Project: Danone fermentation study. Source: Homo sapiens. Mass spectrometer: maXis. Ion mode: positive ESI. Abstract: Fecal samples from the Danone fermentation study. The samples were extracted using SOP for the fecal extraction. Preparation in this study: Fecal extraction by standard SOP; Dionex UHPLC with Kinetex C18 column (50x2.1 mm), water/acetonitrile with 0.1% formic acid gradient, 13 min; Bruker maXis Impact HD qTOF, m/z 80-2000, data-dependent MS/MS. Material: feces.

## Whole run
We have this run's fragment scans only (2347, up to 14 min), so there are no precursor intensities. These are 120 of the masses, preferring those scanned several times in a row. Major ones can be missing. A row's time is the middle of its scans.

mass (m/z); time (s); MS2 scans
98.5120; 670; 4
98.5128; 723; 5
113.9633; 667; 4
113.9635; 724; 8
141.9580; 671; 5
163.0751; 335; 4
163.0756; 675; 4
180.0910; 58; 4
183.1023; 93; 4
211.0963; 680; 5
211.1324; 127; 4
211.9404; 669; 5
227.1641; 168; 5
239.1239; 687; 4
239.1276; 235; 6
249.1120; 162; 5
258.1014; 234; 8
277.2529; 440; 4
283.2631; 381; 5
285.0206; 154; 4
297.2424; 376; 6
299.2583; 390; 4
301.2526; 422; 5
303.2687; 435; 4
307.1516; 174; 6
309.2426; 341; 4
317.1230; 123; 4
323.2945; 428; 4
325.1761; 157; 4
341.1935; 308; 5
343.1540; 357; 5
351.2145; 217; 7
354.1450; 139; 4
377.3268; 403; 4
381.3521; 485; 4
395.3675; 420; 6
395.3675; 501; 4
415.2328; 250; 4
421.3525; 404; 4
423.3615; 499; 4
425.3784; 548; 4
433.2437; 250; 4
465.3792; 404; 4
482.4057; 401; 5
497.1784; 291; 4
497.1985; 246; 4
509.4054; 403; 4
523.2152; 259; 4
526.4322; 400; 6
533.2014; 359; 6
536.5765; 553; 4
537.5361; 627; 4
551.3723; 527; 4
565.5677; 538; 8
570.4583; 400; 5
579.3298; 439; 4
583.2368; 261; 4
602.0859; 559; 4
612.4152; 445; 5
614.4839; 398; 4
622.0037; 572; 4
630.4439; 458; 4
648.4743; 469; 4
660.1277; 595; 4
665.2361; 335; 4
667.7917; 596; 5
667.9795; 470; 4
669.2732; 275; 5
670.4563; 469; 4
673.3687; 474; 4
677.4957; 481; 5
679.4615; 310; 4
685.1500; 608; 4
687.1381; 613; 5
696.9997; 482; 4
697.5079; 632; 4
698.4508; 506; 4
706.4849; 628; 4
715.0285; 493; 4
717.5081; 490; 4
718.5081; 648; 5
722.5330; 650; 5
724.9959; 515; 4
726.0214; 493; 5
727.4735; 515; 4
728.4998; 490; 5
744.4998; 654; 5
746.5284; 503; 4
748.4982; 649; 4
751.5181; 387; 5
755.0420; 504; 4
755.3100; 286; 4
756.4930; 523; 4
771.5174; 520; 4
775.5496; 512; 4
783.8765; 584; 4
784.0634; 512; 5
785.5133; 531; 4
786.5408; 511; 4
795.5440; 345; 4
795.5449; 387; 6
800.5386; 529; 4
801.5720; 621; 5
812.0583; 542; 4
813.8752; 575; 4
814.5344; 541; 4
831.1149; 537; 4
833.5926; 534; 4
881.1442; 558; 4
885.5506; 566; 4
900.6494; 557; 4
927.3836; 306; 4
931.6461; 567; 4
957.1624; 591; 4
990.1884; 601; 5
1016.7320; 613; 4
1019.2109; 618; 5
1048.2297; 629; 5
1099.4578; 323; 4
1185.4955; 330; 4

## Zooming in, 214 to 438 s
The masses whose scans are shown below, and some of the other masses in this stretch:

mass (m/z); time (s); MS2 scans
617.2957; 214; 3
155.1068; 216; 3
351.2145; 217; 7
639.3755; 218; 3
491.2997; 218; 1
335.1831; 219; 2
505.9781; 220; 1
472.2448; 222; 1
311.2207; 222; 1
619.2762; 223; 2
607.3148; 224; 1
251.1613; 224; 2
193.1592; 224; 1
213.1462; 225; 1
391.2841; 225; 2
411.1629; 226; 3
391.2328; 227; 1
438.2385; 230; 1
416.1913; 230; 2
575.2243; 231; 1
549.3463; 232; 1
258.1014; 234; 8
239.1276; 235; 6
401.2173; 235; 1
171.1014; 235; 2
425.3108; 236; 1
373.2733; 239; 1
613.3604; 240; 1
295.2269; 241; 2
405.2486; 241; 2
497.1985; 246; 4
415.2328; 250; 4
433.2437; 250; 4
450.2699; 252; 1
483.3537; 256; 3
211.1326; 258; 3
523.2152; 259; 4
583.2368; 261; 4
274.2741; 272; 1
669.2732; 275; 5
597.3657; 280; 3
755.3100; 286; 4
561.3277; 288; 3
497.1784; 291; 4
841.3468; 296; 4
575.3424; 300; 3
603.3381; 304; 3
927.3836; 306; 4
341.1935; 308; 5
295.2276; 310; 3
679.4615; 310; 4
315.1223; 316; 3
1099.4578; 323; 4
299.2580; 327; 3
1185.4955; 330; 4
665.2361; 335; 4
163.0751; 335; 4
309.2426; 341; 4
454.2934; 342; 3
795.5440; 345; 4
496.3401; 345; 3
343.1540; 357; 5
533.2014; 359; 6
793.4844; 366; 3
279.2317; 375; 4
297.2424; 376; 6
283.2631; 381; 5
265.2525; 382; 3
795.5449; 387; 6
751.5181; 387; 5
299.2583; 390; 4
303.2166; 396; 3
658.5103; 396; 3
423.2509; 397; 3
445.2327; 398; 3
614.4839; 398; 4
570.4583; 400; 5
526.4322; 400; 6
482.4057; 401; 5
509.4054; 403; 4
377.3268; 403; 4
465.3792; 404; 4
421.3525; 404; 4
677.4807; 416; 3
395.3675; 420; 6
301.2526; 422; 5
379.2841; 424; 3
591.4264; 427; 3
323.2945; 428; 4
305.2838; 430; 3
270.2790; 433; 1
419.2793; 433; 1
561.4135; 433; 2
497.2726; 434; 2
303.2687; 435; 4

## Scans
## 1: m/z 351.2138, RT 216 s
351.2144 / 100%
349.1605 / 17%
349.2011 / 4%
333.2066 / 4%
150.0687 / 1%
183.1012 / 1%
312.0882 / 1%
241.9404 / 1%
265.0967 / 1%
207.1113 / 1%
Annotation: Best ion formula, uncertain: C18H32NaO5+. A better scan would help confirm this.

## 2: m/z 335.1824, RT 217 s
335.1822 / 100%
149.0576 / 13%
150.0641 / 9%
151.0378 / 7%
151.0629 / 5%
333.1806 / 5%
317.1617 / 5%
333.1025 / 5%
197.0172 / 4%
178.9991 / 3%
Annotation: Best ion formula, uncertain: C17H28NaO5+. Another ion of the same compound would help confirm this.

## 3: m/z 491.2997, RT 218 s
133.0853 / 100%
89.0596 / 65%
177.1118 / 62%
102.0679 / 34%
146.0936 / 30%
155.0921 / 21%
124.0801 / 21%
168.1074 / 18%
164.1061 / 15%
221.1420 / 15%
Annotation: Fragments with one fitting formula: 155.0921 C6H11N4O+, 89.0596 C4H9O2+. Possible markers: 89.0596 (polyethylene glycol unit).

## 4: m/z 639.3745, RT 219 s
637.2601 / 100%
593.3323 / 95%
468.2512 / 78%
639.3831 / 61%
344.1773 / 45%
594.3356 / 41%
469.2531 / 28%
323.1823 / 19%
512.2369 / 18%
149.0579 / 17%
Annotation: Losses from the precursor: C2H6O to 593.3323.

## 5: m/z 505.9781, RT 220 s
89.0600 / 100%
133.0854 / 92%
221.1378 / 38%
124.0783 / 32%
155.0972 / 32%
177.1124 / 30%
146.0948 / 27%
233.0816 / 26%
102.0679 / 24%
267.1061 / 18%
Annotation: Fragments with one fitting formula: 89.0600 C4H9O2+. Possible markers: 89.0600 (polyethylene glycol unit).

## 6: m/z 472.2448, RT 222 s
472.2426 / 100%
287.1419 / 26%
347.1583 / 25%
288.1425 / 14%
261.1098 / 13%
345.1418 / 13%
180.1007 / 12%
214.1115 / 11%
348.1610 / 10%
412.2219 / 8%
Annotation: The ion is C25H34N3O6+. A better scan would help confirm this.

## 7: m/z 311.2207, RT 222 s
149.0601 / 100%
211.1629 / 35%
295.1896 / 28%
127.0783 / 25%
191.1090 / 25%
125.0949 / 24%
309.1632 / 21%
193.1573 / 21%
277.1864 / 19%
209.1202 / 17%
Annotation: Best ion formula, uncertain: C18H31O4+. A better scan would help confirm this.

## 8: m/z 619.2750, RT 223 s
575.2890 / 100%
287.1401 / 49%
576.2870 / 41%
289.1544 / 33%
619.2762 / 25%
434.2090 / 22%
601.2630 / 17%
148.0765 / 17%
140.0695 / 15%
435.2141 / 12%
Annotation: Ion C33H39N4O8+, likely [M+H]+ of C33H38N4O8; structure open. Class: Tetrapyrroles and derivatives.
Chance of each structure for C33H38N4O8 [M+H]+:
  C=CC1=C(C)C(Cc2[nH]c(C3c4[nH]c(CC5NC(=O)C(C)=C5CCO)c(C)c4C(=O)C3C(=O)O)c(CCC(=O)O)c2C)NC1=O (in silico): 16%
  not listed: 84%
Assigned peaks:
  140.0695: C7H10NO2+
  287.1401: C16H19N2O3+
  289.1544: C16H21N2O3+
  575.2890: C32H39N4O6+ (CO2 lost)
  601.2630: C33H37N4O7+ (H2O lost)
  619.2762: precursor

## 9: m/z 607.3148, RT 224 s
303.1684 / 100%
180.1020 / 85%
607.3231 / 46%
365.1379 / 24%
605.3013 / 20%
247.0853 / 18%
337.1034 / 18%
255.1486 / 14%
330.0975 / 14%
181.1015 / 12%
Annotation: Best ion formula, uncertain: C33H43N4O7+. A better scan would help confirm this.
Assigned peaks:
  180.1020: C10H14NO2+
  181.1015: C14H13+
  247.0853: C16H11N2O+
  255.1486: C16H19N2O+
  303.1684: C17H23N2O3+
  330.0975: C17H16NO6+
  337.1034: C15H17N2O7+
  365.1379: C22H21O5+

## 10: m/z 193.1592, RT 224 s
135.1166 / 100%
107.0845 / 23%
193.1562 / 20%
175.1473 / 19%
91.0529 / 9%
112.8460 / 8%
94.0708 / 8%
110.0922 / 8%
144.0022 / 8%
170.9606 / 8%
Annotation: Ion C13H21O+, likely [M+H]+ of C13H20O; structure open.
Chance of each structure for C13H20O [M+H]+:
  Ionone, CC(=O)C=CC1C(C)=CCCC1(C)C: 28%
  pseudoionone, CC(=O)C=CC=C(C)CCC=C(C)C: 9%
  not listed: 63%
Assigned peaks:
  107.0845: C8H11+ (C5H10O lost)
  135.1166: C10H15+ (C3H6O lost)
  175.1473: C13H19+ (H2O lost)
  193.1562: precursor

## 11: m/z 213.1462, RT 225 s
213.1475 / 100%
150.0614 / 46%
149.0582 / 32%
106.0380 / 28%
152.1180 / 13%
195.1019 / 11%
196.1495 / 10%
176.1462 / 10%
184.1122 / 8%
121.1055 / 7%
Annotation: Unassigned.

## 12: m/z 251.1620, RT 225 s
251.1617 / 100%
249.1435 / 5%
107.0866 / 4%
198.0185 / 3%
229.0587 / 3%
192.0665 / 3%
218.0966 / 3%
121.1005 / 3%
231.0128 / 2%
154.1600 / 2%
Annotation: Best ion formula, uncertain: C13H24NaO3+. A better scan would help confirm this.

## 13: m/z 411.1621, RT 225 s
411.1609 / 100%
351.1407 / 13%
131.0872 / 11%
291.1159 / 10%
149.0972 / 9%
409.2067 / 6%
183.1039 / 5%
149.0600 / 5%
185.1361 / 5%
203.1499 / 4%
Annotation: Best ion formula, uncertain: C18H28NaO9+. A better scan would help confirm this.

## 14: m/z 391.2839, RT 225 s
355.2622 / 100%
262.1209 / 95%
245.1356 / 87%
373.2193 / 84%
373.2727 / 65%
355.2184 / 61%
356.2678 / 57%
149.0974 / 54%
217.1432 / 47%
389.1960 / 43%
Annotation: Ion C24H39O4+, likely [M+H]+ of C24H38O4; structure open.

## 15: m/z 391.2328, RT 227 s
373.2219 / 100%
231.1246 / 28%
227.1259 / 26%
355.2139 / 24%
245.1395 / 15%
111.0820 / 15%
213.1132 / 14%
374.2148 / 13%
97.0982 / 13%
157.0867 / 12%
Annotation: Ion C20H31N4O4+, likely [M+H]+ of C20H30N4O4; structure open. A better scan would help confirm this.
Assigned peaks:
  213.1132: C12H13N4+ (C8H18O4 lost)
  227.1259: C10H17N3O3+•
  231.1246: C12H15N4O+ (C8H16O3 lost)
  245.1395: C13H17N4O+ (C7H14O3 lost)
  355.2139: C20H27N4O2+ (2 H2O lost)
  373.2219: C20H29N4O3+ (H2O lost)

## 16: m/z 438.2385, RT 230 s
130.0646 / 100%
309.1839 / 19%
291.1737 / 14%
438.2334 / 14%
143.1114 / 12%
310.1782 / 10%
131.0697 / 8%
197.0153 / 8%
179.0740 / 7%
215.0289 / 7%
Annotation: Ion C25H32N3O4+, likely [M+H]+ of C25H31N3O4; structure open.
Chance of each structure for C25H31N3O4 [M+H]+:
  COCCOc1ccc(C(=O)NC2CN(Cc3c[nH]c4ccccc34)CCCC2O)cc1: 14%
  not listed: 86%
Assigned peaks:
  130.0646: C9H8N+
  291.1737: C21H23O+ (C4H9N3O3 lost)
  309.1839: C21H25O2+ (C4H7N3O2 lost)
  310.1782: C20H24NO2+ (C5H8N2O2 lost)
  438.2334: precursor

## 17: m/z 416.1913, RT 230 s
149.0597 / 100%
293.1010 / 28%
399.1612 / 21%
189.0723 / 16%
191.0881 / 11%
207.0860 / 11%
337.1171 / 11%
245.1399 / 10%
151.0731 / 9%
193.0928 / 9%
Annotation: Best ion formula, uncertain: C20H26N5O5+. A better scan would help confirm this.
Assigned peaks:
  149.0597: C9H9O2+
  193.0928: C5H13N4O4+
  245.1399: C13H17N4O+ (C7H9NO4 lost)
  293.1010: C13H15N3O5+•
  337.1171: C19H17N2O4+

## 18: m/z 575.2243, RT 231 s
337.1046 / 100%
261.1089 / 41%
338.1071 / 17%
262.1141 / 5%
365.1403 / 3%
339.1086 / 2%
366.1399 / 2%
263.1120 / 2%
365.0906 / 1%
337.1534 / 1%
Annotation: Best ion formula, uncertain: C31H36NaO9+.
Assigned peaks:
  261.1089: C13H18NaO4+

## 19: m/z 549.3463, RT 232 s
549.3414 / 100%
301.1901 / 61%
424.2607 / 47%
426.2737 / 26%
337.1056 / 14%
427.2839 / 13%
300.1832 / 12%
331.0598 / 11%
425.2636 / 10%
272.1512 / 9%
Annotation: Ion C32H45N4O4+, likely [M+H]+ of C32H44N4O4; structure open. A better scan would help confirm this.
Assigned peaks:
  272.1512: C16H20N2O2+•
  300.1832: C18H24N2O2+•
  301.1901: C18H25N2O2+
  337.1056: C18H15N3O4+•
  426.2737: C25H36N3O3+ (C7H9NO lost)
  549.3414: precursor

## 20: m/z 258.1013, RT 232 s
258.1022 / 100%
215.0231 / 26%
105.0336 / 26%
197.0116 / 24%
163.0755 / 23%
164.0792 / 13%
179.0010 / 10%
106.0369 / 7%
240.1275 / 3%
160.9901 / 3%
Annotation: Probably not a sample metabolite as such: calcium adduct ion, CaC10H20NO4+.

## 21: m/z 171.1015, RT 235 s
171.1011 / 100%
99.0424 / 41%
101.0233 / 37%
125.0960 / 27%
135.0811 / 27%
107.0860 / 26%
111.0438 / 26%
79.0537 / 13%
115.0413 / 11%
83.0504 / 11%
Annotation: Ion C9H15O3+, likely [M+H]+ of C9H14O3; structure open.
Assigned peaks:
  79.0537: C6H7+ (C3H8O3 lost)
  101.0233: C4H5O3+ (C5H10 lost)
  107.0860: C8H11+ (CH2O2 + H2O lost)
  111.0438: C6H7O2+ (C3H8O lost)
  125.0960: C8H13O+ (CH2O2 lost)
  135.0811: C9H11O+ (2 H2O lost)
  171.1011: precursor

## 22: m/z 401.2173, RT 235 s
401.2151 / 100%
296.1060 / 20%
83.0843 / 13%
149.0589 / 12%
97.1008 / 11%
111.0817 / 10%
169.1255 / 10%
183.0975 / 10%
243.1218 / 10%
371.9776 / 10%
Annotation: Best ion formula, uncertain: C20H33O8+. A better scan would help confirm this.

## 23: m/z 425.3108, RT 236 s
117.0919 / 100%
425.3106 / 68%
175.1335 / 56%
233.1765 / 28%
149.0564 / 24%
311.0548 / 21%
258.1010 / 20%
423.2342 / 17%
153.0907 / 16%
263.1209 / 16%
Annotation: Best ion formula, uncertain: C21H45O8+.

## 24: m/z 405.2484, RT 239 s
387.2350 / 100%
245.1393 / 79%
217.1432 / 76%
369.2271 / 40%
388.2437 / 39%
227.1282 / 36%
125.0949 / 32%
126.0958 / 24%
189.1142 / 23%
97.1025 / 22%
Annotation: Best ion formula, uncertain: C20H37O8+.
Assigned peaks:
  217.1432: C11H21O4+ (C9H16O4 lost)
  227.1282: C12H19O4+ (C8H18O4 lost)
  245.1393: C12H21O5+ (C8H16O3 lost)
  369.2271: C20H33O6+ (2 H2O lost)
  387.2350: C20H35O7+ (H2O lost)

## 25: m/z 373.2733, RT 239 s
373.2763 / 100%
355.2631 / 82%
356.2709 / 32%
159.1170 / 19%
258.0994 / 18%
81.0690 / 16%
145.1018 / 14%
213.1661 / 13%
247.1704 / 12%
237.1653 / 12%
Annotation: Losses from the precursor: H2O to 355.2631. Ranked ion formulas (unconfirmed): C24H37O3+ 0.95. Assuming C24H37O3+: fragments: 355.2631 C24H35O2+, 247.1704 C16H23O2+, 159.1170 C12H15+, 145.1018 C11H13+, 81.0690 C6H9+.

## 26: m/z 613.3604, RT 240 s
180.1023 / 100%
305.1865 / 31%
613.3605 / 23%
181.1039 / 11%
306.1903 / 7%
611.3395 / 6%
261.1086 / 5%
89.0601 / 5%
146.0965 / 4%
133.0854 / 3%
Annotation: Best ion formula, uncertain: C33H49N4O7+.
Assigned peaks:
  180.1023: C10H14NO2+
  261.1086: C10H17N2O6+
  305.1865: C17H25N2O3+
  613.3605: precursor

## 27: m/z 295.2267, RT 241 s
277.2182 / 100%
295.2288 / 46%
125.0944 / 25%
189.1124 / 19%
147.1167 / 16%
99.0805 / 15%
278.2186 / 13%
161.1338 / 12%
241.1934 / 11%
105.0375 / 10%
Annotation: The ion is C18H31O3+.

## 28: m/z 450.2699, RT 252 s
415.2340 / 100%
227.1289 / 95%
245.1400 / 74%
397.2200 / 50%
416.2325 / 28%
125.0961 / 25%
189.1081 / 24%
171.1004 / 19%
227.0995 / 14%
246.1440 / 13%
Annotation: The ion is C21H40NO9+. Class: Glycerolipids.
Assigned peaks:
  125.0961: C8H13O+
  171.1004: C9H15O3+
  227.1289: C15H17NO+•
  245.1400: C15H19NO2+•
  397.2200: C21H33O7+ (2 H2O + NH3 lost)
  415.2340: C21H35O8+ (H2O + NH3 lost)

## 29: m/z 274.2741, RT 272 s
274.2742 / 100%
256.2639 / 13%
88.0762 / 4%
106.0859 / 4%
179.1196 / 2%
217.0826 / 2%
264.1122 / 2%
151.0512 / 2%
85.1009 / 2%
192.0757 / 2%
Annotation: The ion is C16H36NO2+.
Chance of each structure:
  Palmitic acid, CCCCCCCCCCCCCCCC(=O)O as [M+NH4]+: 26%
  Lauryldiethanolamine, CCCCCCCCCCCCN(CCO)CCO as [M+H]+: 15%
  not listed: 59%
Assigned peaks:
  85.1009: C6H13+ (C10H23NO2 lost)
  88.0762: C4H10NO+ (C12H26O lost)
  106.0859: C4H12NO2+ (C12H24 lost)
  256.2639: C16H34NO+ (H2O lost)
  274.2742: precursor

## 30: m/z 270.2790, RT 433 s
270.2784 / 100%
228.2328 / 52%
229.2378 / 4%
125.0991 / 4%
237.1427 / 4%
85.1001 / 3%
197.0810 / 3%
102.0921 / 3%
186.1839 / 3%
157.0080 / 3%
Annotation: The ion is C17H36NO+. A better scan would help confirm this.
Chance of each structure for C17H35NO [M+H]+:
  N-(propan-2-yl)tetradecanamide, CCCCCCCCCCCCCC(=O)NC(C)C: 16%
  12-methyl-N-propan-2-yltridecanamide, CC(C)CCCCCCCCCCC(=O)NC(C)C: 4%
  Capsi-amide, CC(=O)NCCCCCCCCCCCCC(C)C: 3%
  not listed: 77%
Assigned peaks:
  85.1001: C6H13+ (C11H23NO lost)
  102.0921: C5H12NO+ (C12H24 lost)
  228.2328: C14H30NO+ (C3H6 lost)
  270.2784: precursor

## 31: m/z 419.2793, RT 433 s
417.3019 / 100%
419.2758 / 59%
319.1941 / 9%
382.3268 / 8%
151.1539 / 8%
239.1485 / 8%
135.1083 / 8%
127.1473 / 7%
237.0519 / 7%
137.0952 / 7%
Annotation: Best ion formula, uncertain: C25H39O5+.

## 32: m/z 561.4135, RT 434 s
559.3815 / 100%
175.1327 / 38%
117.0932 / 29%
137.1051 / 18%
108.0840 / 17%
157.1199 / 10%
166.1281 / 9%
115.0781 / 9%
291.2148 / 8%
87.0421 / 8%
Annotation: Best ion formula, uncertain: C34H57O6+. A better scan would help confirm this. Some main peaks are unassigned, so the spectrum may be mixed.

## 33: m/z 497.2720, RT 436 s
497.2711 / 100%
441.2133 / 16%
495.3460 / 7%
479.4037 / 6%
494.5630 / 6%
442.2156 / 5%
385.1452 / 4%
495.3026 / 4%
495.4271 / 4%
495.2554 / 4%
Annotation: Best ion formula, uncertain: C28H42NaO4S+. A better scan would help confirm this.

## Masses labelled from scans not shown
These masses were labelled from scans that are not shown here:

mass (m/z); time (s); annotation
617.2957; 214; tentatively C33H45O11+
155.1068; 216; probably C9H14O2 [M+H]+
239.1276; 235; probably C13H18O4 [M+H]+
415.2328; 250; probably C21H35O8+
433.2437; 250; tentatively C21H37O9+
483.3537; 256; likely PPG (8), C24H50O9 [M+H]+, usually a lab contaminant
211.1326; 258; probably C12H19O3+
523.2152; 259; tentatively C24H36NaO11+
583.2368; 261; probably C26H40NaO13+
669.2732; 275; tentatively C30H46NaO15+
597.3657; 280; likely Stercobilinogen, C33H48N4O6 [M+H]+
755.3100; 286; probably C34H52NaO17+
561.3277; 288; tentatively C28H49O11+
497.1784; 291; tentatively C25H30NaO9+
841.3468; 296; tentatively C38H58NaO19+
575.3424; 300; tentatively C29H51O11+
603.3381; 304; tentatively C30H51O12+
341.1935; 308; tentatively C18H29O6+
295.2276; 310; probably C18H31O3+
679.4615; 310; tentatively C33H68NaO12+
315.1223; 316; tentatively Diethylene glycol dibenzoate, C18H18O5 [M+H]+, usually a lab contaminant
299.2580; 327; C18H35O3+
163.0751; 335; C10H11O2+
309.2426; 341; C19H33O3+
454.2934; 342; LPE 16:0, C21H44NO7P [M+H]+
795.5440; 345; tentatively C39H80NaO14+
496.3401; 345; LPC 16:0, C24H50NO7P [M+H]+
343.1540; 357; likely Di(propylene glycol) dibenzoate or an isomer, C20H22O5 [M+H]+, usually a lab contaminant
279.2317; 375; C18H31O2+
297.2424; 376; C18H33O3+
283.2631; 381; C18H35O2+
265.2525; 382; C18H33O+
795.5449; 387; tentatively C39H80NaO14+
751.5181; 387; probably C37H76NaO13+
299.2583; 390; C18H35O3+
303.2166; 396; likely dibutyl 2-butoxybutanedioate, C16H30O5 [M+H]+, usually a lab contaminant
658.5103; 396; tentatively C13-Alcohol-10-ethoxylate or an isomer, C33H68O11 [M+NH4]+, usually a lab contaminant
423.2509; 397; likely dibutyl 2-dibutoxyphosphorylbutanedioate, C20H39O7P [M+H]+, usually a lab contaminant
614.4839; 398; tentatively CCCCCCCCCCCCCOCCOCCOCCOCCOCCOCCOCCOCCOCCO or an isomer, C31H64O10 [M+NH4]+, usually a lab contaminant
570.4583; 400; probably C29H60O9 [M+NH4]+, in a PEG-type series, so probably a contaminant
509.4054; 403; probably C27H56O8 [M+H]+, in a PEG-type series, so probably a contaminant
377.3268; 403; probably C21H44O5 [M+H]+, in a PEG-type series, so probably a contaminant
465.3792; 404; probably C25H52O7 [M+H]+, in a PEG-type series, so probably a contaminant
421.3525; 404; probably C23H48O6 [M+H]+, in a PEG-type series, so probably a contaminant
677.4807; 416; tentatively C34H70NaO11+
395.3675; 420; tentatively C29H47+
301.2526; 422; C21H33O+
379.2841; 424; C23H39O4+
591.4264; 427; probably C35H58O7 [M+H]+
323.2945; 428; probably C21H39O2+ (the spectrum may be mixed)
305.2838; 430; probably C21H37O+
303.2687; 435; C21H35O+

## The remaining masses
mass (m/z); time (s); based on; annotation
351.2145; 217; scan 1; tentatively C18H32NaO5+
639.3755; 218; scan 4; no label
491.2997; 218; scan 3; no label
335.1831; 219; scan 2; tentatively C17H28NaO5+
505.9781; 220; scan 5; no label
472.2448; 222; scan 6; probably C25H34N3O6+
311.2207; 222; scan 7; tentatively C18H31O4+
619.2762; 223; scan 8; probably C33H38N4O8 [M+H]+
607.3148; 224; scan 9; tentatively C33H43N4O7+
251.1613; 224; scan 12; tentatively C13H24NaO3+
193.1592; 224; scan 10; probably C13H20O [M+H]+
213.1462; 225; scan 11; no label
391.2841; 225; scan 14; probably C24H38O4 [M+H]+
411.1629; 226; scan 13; tentatively C18H28NaO9+
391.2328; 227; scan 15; probably C20H30N4O4 [M+H]+
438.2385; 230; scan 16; probably C25H31N3O4 [M+H]+
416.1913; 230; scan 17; tentatively C20H26N5O5+
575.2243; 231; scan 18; tentatively C31H36NaO9+
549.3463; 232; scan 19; probably C32H44N4O4 [M+H]+
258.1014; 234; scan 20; probably a calcium adduct ion
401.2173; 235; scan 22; tentatively C20H33O8+
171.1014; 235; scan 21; probably C9H14O3 [M+H]+
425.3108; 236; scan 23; tentatively C21H45O8+
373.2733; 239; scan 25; no label
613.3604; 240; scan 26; tentatively C33H49N4O7+
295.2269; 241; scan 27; probably C18H31O3+
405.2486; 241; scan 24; tentatively C20H37O8+
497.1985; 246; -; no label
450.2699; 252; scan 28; C21H40NO9+
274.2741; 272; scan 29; C16H36NO2+
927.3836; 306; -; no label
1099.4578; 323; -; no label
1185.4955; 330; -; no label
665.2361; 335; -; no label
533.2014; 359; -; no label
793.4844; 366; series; likely a PEG-type polymer or detergent, in a series 44.026 Da apart in neutral mass
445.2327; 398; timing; probably [M+Na]+ of the molecule that gives 423.2509 (likely dibutyl 2-dibutoxyphosphorylbutanedioate), usually a lab contaminant
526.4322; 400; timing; probably [M+NH4]+ of the molecule that gives 509.4054 (C27H56O8), in a PEG-type series, so probably a contaminant
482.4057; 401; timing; probably [M+NH4]+ of the molecule that gives 465.3792 (C25H52O7), in a PEG-type series, so probably a contaminant
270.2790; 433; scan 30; probably C17H36NO+
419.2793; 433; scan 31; tentatively C25H39O5+
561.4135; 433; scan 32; tentatively C34H57O6+ (the spectrum may be mixed)
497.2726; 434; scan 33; tentatively C28H42NaO4S+

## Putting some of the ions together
- At 397 s, 2 masses probably come from one molecule, likely dibutyl 2-dibutoxyphosphorylbutanedioate (C20H39O7P), usually a lab contaminant: 423.2509 [M+H]+ and 445.2327 [M+Na]+.
- At 403 s, 2 masses probably come from one molecule, C27H56O8, in a PEG-type series, so probably a contaminant: 509.4054 [M+H]+ and 526.4322 [M+NH4]+.
- At 404 s, 2 masses probably come from one molecule, C25H52O7, in a PEG-type series, so probably a contaminant: 465.3792 [M+H]+ and 482.4057 [M+NH4]+.